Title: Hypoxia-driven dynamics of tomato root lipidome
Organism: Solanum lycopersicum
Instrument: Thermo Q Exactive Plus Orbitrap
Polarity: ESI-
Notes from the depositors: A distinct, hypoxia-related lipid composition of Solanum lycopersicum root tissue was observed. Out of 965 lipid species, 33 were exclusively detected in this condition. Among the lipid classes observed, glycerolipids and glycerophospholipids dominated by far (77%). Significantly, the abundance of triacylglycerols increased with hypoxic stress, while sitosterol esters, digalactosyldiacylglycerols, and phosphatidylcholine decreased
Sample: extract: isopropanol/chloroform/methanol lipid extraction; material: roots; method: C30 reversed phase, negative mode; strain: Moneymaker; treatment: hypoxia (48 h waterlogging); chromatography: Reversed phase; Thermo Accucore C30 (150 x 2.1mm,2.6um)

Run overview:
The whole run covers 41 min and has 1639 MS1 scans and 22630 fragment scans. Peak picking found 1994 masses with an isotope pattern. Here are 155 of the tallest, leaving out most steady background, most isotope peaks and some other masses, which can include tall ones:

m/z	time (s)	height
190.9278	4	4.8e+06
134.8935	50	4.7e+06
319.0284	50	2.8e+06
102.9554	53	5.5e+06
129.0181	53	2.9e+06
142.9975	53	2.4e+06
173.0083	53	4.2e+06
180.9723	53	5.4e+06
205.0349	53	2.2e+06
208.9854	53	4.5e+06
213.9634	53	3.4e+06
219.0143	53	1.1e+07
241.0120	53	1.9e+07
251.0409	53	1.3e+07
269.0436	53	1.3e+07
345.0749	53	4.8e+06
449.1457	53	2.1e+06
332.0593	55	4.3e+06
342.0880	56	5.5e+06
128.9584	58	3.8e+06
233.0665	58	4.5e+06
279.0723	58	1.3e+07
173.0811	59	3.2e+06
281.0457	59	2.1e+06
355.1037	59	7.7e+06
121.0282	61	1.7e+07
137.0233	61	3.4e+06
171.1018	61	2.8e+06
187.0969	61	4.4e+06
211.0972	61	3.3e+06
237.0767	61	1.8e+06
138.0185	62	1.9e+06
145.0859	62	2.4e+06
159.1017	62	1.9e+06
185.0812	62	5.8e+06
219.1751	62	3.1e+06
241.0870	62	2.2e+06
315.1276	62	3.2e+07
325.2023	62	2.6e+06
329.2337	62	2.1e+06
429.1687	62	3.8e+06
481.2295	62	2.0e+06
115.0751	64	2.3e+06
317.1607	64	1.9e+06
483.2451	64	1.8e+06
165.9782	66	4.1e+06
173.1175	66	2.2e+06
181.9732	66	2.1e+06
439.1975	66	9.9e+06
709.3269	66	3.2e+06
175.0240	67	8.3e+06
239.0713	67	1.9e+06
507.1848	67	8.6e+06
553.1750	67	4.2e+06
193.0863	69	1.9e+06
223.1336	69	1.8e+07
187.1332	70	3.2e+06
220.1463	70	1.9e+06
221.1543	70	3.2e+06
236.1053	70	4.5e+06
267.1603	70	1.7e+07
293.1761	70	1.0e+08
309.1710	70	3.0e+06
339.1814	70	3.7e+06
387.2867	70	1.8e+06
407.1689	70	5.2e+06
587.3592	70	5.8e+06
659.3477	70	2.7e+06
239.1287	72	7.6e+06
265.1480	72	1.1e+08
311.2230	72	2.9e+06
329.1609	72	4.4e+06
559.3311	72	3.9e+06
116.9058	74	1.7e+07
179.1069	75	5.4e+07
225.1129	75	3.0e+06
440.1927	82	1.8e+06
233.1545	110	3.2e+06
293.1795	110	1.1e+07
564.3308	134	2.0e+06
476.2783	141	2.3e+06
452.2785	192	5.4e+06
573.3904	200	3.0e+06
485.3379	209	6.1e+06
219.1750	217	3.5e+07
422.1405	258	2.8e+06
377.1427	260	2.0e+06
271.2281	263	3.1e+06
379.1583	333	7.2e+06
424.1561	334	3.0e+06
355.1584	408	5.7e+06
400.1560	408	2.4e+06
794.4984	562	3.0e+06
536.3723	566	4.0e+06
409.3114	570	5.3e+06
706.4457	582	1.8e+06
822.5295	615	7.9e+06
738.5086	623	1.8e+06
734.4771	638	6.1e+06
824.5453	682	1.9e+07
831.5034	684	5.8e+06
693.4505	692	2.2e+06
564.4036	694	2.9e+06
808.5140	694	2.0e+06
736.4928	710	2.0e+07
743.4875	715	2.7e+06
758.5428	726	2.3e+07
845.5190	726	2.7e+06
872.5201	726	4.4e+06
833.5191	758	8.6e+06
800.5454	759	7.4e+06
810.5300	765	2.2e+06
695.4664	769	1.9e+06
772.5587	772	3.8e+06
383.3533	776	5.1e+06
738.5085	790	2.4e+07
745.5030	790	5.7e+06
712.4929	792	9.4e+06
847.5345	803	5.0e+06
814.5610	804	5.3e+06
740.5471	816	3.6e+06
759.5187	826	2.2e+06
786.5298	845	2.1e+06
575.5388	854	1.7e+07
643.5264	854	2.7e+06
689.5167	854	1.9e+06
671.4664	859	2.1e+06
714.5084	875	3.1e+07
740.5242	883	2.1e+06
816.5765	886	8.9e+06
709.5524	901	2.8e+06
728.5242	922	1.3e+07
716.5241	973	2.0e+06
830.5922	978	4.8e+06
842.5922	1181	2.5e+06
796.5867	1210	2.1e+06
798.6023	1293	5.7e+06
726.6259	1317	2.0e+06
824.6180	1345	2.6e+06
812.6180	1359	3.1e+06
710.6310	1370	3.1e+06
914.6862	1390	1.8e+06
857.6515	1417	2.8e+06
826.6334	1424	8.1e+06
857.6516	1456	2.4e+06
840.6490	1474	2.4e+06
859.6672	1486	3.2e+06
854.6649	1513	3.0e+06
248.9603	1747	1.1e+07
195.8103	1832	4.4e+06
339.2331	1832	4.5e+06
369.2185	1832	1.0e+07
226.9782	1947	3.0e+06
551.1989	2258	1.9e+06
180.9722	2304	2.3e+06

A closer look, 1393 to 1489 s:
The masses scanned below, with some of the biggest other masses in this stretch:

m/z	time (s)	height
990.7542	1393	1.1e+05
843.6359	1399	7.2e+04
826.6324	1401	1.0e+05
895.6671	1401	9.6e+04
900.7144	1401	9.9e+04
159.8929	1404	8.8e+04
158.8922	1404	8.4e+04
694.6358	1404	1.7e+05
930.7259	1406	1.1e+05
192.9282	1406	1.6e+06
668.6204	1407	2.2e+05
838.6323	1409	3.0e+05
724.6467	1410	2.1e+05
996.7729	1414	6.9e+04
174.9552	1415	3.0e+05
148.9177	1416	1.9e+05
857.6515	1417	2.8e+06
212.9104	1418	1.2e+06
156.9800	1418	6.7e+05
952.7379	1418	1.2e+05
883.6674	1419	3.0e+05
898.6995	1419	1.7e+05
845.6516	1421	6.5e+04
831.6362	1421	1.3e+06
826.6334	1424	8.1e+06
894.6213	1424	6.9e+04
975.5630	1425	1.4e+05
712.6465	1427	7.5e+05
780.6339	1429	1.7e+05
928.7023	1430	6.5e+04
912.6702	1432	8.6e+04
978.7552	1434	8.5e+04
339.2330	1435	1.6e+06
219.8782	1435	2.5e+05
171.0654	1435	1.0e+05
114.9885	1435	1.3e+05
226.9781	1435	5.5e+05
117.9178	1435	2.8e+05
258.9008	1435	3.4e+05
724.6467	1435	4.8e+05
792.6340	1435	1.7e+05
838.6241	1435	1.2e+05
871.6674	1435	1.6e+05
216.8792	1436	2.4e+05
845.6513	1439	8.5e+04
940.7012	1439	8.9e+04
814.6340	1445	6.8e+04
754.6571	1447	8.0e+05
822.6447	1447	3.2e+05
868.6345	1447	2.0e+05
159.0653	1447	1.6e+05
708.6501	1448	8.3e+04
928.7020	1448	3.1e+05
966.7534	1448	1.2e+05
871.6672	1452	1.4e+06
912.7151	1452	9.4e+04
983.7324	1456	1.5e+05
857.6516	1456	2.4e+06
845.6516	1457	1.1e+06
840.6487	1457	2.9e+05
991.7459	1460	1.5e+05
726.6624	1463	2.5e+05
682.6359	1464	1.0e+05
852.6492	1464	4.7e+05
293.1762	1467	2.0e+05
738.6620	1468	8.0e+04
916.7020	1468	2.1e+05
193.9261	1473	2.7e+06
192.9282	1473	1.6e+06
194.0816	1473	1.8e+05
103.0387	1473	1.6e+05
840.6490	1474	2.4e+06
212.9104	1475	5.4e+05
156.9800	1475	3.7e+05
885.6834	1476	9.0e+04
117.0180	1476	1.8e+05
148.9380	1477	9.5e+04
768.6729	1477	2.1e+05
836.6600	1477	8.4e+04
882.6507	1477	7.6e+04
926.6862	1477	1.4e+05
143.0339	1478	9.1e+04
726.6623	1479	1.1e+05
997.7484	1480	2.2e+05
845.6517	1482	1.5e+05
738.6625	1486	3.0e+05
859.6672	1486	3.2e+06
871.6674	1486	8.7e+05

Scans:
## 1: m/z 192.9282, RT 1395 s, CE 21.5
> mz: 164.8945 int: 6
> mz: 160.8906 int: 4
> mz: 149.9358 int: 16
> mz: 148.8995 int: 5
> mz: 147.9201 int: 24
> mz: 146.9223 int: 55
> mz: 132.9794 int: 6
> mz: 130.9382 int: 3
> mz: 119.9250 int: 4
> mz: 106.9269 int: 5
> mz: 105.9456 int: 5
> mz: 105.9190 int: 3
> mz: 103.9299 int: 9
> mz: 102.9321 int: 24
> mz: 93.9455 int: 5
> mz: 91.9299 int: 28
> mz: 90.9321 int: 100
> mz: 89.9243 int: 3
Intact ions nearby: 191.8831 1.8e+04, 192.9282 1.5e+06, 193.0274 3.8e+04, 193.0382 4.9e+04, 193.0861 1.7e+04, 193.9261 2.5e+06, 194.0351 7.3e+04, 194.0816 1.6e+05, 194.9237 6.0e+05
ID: Reads as inorganic or metal-containing ion.

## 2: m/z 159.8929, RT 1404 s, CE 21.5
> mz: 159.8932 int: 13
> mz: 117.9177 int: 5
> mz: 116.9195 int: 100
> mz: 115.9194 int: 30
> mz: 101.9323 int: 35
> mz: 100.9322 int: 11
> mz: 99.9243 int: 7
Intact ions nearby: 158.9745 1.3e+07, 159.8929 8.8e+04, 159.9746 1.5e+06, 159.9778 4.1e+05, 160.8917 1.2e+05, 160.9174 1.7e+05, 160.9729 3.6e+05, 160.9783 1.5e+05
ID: Reads as inorganic or metal-containing ion. The spectrum may be mixed.

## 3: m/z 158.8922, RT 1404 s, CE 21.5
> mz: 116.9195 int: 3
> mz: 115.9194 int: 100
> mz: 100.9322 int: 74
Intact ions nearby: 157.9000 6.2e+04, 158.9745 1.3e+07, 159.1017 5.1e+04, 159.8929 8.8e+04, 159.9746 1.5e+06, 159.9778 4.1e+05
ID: Reads as inorganic or metal-containing ion. The spectrum may be mixed.

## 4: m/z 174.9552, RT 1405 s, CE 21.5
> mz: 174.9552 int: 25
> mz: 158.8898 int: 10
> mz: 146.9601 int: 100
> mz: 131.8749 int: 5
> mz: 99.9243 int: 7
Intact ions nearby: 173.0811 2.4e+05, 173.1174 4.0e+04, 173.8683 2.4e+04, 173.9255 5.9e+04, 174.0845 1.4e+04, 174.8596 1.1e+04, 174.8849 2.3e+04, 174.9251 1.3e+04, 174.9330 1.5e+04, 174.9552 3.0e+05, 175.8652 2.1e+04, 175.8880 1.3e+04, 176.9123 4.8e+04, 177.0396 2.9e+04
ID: Reads as inorganic or metal-containing ion.

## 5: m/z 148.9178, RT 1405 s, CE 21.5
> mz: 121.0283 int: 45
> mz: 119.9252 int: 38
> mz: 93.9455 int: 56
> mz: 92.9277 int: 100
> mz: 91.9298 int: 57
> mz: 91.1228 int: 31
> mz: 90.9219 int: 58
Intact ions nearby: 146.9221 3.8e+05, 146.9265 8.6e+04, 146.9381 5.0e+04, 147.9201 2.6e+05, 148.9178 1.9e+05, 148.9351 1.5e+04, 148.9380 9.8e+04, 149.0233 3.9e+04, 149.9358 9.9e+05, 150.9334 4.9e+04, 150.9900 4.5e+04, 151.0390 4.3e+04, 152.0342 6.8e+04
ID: Reads as inorganic or metal-containing ion.

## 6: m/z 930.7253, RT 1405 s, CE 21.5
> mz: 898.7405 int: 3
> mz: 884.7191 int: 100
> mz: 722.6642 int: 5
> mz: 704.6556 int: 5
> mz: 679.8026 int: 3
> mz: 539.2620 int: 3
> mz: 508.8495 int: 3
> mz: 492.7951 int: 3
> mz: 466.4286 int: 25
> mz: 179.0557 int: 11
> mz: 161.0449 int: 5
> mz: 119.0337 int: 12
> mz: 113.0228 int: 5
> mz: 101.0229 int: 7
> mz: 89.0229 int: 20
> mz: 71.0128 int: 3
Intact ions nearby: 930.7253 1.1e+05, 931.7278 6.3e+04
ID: The ion is C52H100NO12-.
Assigned peaks:
161.0449: C6H9O5-
179.0557: C6H11O6-
704.6556: C45H86NO4-
884.7191: C51H98NO10- (loss of CH2O2)

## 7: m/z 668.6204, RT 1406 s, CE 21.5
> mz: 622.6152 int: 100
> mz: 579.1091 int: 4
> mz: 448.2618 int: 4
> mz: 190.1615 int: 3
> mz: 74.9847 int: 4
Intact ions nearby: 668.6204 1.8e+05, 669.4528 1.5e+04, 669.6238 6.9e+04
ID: The ion is C41H82NO5-. Class: Sphingolipids.
Assigned peaks:
622.6152: C40H80NO3- (loss of CH2O2)

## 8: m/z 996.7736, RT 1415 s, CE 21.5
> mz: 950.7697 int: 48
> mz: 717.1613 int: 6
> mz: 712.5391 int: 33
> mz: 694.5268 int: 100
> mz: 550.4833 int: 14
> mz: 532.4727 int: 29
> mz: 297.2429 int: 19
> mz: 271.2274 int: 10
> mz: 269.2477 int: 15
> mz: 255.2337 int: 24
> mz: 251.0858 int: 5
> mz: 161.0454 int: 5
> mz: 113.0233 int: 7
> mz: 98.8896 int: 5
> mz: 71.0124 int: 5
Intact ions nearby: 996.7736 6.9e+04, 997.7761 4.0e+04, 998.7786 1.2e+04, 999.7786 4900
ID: The ion is C57H106NO12-. Class: Sphingolipids.
Assigned peaks:
161.0454: C6H9O5-
251.0858: C20H11-
255.2337: C16H31O2-
269.2477: C17H33O2-
271.2274: C16H31O3-
297.2429: C18H33O3-
550.4833: C34H64NO4-
694.5268: C40H72NO8-

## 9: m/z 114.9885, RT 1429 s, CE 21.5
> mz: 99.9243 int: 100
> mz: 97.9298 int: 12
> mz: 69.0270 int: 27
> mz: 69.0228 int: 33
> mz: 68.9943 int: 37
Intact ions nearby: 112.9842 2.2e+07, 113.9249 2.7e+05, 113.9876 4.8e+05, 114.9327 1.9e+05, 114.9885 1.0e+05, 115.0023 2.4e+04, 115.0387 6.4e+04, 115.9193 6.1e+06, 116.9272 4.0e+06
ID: Reads as inorganic or metal-containing ion. This scan alone may not settle the call. The spectrum may be mixed.

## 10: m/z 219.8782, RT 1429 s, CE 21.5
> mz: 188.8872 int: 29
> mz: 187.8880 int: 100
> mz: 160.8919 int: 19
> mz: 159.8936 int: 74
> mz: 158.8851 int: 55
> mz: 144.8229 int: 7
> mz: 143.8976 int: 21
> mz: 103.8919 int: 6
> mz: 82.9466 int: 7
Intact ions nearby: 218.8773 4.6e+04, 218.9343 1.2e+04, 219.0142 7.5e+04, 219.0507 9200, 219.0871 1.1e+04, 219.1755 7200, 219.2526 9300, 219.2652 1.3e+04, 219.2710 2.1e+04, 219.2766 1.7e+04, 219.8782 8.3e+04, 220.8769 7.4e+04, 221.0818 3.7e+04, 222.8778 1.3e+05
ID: Reads as inorganic or metal-containing ion.

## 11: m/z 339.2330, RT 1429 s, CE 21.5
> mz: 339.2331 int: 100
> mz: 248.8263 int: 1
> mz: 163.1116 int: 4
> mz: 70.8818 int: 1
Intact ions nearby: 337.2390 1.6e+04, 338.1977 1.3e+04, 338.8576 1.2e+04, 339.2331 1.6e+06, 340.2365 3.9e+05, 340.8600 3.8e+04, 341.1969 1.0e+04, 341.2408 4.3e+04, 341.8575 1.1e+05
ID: Best ion formula, uncertain: C23H31O2-.

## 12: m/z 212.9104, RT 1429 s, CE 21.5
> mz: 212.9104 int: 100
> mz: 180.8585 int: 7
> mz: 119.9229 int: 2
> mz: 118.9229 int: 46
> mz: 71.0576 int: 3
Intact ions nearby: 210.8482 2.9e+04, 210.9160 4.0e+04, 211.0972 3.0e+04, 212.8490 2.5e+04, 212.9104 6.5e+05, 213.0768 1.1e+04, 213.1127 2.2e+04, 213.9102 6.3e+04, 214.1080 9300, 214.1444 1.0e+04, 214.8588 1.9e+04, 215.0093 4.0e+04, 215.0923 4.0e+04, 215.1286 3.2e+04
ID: Reads as inorganic or metal-containing ion.

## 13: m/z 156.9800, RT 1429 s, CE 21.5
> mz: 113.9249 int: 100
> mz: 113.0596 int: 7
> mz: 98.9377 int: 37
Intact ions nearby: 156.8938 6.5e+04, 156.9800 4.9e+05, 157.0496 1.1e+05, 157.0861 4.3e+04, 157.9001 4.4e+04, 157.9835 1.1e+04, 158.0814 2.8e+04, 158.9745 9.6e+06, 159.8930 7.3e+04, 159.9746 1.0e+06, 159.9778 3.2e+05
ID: Reads as inorganic or metal-containing ion.

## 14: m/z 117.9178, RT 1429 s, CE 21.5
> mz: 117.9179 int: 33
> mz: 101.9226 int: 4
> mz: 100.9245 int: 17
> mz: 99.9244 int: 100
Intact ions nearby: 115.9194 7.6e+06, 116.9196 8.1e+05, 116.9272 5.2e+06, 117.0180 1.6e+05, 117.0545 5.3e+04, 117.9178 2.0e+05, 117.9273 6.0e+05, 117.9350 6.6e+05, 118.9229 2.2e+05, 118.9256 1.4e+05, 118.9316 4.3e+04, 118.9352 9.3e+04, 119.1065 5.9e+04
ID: Reads as inorganic or metal-containing ion. This scan alone may not settle the call. The spectrum may be mixed.

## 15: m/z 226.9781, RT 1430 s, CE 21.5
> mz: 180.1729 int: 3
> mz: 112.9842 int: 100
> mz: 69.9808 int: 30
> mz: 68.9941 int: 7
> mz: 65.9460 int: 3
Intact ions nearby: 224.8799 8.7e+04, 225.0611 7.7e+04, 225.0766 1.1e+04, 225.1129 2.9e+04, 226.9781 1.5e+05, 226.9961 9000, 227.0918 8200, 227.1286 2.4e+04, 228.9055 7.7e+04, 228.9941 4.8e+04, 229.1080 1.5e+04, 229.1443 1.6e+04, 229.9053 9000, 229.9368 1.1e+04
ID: Reads as inorganic or metal-containing ion. This scan alone may not settle the call.

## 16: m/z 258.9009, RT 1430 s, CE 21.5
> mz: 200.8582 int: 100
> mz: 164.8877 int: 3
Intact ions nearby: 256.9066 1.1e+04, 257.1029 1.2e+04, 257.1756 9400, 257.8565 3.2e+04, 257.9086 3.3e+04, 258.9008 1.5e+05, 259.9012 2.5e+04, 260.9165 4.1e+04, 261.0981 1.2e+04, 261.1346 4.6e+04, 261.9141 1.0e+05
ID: Reads as inorganic or metal-containing ion. This scan alone may not settle the call.

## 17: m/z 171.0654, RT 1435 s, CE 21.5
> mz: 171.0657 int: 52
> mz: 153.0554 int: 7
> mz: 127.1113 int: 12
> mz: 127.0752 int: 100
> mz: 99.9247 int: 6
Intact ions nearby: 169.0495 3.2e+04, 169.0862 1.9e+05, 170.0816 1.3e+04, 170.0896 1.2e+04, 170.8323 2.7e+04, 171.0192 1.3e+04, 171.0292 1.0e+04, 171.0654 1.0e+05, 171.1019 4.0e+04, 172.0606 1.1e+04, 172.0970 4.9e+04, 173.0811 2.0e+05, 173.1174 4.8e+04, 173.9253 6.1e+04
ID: Best ion formula, uncertain: C8H11O4-.

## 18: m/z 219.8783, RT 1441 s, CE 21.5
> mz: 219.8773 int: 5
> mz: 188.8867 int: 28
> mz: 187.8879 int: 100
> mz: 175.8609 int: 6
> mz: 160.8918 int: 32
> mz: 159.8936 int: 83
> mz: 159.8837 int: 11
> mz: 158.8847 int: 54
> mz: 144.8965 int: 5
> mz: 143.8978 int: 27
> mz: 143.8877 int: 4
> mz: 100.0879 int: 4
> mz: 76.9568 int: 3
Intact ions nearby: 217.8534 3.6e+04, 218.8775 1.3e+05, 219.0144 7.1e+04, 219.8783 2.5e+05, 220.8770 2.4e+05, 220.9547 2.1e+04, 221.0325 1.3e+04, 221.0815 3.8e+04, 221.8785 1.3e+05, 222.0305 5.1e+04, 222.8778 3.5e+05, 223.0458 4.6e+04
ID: Reads as inorganic or metal-containing ion.

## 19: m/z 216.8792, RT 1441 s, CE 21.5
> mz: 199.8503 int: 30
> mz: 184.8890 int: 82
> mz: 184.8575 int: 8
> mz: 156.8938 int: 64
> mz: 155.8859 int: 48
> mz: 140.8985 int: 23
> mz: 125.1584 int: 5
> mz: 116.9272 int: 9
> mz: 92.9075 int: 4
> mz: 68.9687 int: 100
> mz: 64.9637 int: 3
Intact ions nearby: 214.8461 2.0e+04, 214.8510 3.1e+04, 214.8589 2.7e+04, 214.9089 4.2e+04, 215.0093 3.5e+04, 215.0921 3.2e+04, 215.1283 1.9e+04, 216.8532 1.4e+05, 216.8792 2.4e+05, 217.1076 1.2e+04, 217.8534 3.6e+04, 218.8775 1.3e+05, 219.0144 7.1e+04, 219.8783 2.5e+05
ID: Reads as inorganic or metal-containing ion.

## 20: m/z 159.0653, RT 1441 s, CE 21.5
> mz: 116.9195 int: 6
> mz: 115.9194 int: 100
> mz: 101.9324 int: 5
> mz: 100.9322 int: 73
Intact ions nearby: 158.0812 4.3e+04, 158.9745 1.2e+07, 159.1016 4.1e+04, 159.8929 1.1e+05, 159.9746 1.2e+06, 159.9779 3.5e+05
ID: Reads as inorganic or metal-containing ion. The spectrum may be mixed.

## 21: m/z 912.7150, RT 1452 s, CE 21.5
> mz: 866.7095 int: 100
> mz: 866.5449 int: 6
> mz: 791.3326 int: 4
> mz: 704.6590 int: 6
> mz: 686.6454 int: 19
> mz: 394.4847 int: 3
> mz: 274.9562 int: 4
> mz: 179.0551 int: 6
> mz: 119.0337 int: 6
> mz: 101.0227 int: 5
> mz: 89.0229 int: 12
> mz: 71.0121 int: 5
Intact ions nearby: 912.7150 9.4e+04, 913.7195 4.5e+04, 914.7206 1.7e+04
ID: The ion is C52H98NO11-. Class: Sphingolipids.
Assigned peaks:
179.0551: C6H11O6-
686.6454: C45H84NO3-
866.7095: C51H96NO9- (loss of CH2O2)

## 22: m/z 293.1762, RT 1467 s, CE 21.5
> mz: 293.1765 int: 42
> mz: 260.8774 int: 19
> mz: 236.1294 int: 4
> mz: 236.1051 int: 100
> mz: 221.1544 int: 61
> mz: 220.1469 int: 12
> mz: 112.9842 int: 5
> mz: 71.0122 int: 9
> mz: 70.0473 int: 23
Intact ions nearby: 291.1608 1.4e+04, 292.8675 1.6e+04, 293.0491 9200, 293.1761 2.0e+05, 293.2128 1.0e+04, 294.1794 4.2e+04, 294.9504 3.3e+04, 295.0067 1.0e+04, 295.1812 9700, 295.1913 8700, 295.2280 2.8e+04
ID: Best ion formula, uncertain: C17H25O4-. The call may need more than this one scan.
Assigned peaks:
220.1469: C14H20O2-•
221.1544: C14H21O2- (loss of C3H4O2)
236.1051: C13H16O4-•
293.1765: precursor

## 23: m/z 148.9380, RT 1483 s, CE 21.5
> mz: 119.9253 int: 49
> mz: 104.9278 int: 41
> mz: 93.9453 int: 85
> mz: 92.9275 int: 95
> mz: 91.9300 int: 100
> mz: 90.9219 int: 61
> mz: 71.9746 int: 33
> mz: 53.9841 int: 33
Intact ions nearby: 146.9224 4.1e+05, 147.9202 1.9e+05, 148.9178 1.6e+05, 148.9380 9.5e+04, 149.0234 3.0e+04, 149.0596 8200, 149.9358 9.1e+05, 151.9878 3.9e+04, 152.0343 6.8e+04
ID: Reads as inorganic or metal-containing ion. The spectrum may be mixed.

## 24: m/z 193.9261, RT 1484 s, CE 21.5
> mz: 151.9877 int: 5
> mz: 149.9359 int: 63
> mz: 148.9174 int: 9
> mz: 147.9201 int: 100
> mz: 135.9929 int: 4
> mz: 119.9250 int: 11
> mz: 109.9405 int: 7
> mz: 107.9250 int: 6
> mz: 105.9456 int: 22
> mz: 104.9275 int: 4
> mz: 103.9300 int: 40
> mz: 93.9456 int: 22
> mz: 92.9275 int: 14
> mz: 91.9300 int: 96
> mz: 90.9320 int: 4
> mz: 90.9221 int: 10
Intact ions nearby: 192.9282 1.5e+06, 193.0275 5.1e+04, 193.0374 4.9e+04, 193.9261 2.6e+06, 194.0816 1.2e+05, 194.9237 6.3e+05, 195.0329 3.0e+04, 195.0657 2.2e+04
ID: Reads as inorganic or metal-containing ion.

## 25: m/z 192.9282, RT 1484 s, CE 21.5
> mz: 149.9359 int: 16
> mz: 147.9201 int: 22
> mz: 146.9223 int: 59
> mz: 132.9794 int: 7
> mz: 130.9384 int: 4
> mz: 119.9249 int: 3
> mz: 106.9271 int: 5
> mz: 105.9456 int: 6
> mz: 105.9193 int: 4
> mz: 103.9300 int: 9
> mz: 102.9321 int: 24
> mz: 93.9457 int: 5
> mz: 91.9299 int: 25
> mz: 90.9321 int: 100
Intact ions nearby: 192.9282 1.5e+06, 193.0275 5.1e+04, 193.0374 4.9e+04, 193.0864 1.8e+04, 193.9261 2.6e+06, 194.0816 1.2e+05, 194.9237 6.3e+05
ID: Reads as inorganic or metal-containing ion.

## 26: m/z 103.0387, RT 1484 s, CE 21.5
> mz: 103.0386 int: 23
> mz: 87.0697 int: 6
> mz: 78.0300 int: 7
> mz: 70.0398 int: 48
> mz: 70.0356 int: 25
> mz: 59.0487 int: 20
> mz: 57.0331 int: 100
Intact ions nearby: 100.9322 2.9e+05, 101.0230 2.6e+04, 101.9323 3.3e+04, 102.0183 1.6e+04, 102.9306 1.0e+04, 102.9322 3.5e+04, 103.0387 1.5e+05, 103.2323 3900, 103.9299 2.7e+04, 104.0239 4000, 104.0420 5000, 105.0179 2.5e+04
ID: Losses from the precursor: CO2 to 59.0487, CH2O2 to 57.0331.

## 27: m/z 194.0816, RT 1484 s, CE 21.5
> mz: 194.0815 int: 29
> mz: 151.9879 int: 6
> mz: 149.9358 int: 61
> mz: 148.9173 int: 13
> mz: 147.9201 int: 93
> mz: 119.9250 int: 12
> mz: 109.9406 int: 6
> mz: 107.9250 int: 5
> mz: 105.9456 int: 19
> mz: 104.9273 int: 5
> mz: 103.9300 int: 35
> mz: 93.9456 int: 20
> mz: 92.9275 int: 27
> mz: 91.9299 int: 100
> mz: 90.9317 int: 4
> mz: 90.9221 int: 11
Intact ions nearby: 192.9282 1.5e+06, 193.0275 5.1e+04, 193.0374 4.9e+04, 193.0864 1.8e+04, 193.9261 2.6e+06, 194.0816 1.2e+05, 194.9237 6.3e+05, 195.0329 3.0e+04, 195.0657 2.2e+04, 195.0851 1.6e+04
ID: Reads as inorganic or metal-containing ion. The spectrum may be mixed.

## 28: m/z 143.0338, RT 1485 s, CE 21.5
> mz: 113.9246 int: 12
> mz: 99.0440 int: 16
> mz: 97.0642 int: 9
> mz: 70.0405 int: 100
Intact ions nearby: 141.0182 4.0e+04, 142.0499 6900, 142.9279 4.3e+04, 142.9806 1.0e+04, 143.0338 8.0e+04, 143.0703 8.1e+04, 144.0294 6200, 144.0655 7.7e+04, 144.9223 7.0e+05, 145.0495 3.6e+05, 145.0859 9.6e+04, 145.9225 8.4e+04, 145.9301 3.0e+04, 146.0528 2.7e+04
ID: Reads as inorganic or metal-containing ion. This scan alone may not settle the call. The spectrum may be mixed.

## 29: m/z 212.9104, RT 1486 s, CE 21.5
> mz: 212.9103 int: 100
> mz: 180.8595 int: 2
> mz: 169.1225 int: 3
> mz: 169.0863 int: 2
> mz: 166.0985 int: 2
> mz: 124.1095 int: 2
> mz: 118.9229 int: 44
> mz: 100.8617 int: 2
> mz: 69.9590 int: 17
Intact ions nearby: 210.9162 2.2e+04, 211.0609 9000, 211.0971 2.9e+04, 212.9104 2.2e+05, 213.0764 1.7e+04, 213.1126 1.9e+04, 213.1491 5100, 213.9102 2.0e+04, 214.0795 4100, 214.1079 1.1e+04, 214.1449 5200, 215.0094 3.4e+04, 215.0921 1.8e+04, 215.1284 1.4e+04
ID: Reads as inorganic or metal-containing ion.

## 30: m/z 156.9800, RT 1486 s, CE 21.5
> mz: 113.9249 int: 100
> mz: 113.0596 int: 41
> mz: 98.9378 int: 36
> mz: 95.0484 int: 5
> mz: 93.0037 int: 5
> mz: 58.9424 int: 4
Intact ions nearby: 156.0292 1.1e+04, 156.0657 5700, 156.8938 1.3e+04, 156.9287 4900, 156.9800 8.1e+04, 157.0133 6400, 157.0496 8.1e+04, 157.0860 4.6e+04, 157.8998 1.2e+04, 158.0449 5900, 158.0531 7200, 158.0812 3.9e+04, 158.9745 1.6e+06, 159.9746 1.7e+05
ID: Reads as inorganic or metal-containing ion. The spectrum may be mixed.

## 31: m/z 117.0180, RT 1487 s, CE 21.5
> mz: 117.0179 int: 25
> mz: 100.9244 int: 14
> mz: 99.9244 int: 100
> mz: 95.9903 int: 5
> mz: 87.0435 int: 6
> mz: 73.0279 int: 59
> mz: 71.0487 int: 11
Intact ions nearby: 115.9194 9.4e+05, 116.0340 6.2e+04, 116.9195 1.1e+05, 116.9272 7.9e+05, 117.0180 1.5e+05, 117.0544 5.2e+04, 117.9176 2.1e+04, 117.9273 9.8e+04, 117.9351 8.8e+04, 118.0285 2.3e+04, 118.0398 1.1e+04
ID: Reads as inorganic or metal-containing ion. The spectrum may be mixed.

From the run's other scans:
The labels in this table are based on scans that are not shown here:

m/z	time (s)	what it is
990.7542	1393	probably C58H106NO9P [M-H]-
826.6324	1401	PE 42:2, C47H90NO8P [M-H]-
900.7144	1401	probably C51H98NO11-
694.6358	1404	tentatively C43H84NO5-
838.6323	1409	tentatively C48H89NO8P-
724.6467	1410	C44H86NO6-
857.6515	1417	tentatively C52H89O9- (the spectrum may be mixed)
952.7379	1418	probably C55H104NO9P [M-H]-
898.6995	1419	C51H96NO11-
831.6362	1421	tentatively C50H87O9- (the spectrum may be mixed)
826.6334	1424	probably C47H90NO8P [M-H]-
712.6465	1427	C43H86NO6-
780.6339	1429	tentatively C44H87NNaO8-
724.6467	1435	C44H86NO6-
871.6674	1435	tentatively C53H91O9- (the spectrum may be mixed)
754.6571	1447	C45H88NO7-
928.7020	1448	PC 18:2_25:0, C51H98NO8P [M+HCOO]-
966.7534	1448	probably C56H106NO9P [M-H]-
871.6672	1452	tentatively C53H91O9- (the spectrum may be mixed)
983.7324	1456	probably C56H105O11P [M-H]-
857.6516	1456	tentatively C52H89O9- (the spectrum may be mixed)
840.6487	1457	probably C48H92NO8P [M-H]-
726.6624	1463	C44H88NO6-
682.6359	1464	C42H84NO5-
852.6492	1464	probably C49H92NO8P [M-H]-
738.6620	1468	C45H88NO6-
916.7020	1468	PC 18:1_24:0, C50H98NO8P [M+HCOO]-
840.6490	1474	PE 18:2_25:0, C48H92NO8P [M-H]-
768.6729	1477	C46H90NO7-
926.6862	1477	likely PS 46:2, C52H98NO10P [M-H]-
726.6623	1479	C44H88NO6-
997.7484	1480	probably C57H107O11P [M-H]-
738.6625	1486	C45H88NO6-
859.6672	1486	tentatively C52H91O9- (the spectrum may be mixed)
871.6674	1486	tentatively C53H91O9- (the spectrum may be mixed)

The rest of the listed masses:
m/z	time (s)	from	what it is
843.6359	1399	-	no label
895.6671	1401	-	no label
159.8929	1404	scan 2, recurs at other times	probably an inorganic or metal-containing ion (perhaps background, or a peak's tail)
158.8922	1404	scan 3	probably an inorganic or metal-containing ion
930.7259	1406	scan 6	C52H100NO12-
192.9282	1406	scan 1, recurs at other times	probably an inorganic or metal-containing ion (perhaps background, or a peak's tail)
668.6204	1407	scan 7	C41H82NO5-
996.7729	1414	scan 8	C57H106NO12-
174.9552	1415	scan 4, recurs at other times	probably an inorganic or metal-containing ion (perhaps background, or a peak's tail)
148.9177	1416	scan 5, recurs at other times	probably an inorganic or metal-containing ion (perhaps background, or a peak's tail)
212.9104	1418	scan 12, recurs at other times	probably an inorganic or metal-containing ion (perhaps background, or a peak's tail)
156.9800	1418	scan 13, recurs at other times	probably an inorganic or metal-containing ion (perhaps background, or a peak's tail)
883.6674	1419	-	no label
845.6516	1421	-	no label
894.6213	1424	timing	probably [M-H+HCOONa]- of the molecule that gives 826.6334 (C47H90NO8P)
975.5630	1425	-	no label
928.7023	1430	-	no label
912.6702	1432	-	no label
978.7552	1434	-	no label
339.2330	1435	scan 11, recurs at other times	tentatively C23H31O2- (perhaps background, or a peak's tail)
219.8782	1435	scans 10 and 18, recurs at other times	probably an inorganic or metal-containing ion (perhaps background, or a peak's tail)
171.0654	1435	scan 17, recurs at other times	tentatively C8H11O4- (perhaps background, or a peak's tail)
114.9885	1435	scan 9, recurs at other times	probably an inorganic or metal-containing ion (perhaps background, or a peak's tail)
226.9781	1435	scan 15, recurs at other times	probably an inorganic or metal-containing ion (perhaps background, or a peak's tail)
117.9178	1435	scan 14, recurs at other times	probably an inorganic or metal-containing ion (perhaps background, or a peak's tail)
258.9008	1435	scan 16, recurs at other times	probably an inorganic or metal-containing ion (perhaps background, or a peak's tail)
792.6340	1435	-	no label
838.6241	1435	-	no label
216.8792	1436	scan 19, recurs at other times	probably an inorganic or metal-containing ion (perhaps background, or a peak's tail)
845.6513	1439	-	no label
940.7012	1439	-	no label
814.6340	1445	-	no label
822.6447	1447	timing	probably [M+HCOO+HCOONa]- of the molecule that gives 754.6571 (C44H87NO5)
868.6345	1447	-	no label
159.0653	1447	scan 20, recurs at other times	probably an inorganic or metal-containing ion (perhaps background, or a peak's tail)
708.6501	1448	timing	probably [M-H]- of the molecule that gives 754.6571 (C44H87NO5)
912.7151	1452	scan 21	C52H98NO11-
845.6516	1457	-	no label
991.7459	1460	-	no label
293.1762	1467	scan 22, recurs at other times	tentatively C17H25O4- (perhaps background, or a peak's tail)
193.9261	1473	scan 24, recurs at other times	probably an inorganic or metal-containing ion (perhaps background, or a peak's tail)
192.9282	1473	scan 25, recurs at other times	probably an inorganic or metal-containing ion (perhaps background, or a peak's tail)
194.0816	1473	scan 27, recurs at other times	probably an inorganic or metal-containing ion (perhaps background, or a peak's tail)
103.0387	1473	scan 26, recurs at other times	no label (perhaps background, or a peak's tail)
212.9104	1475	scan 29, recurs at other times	probably an inorganic or metal-containing ion (perhaps background, or a peak's tail)
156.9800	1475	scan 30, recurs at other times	probably an inorganic or metal-containing ion (perhaps background, or a peak's tail)
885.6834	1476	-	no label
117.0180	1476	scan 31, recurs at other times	probably an inorganic or metal-containing ion (perhaps background, or a peak's tail)
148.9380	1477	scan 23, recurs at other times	probably an inorganic or metal-containing ion (perhaps background, or a peak's tail)
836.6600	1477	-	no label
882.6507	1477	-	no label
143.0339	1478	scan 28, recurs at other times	probably an inorganic or metal-containing ion (perhaps background, or a peak's tail)
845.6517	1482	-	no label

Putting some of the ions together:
- At 1424 s, 2 masses probably come from one molecule, C47H90NO8P: 826.6334 [M-H]- and 894.6213 [M-H+HCOONa]-.
- At 1447 s, 3 masses probably come from one molecule, C44H87NO5: 754.6571 [M+HCOO]-, 708.6501 [M-H]- and 822.6447 [M+HCOO+HCOONa]-.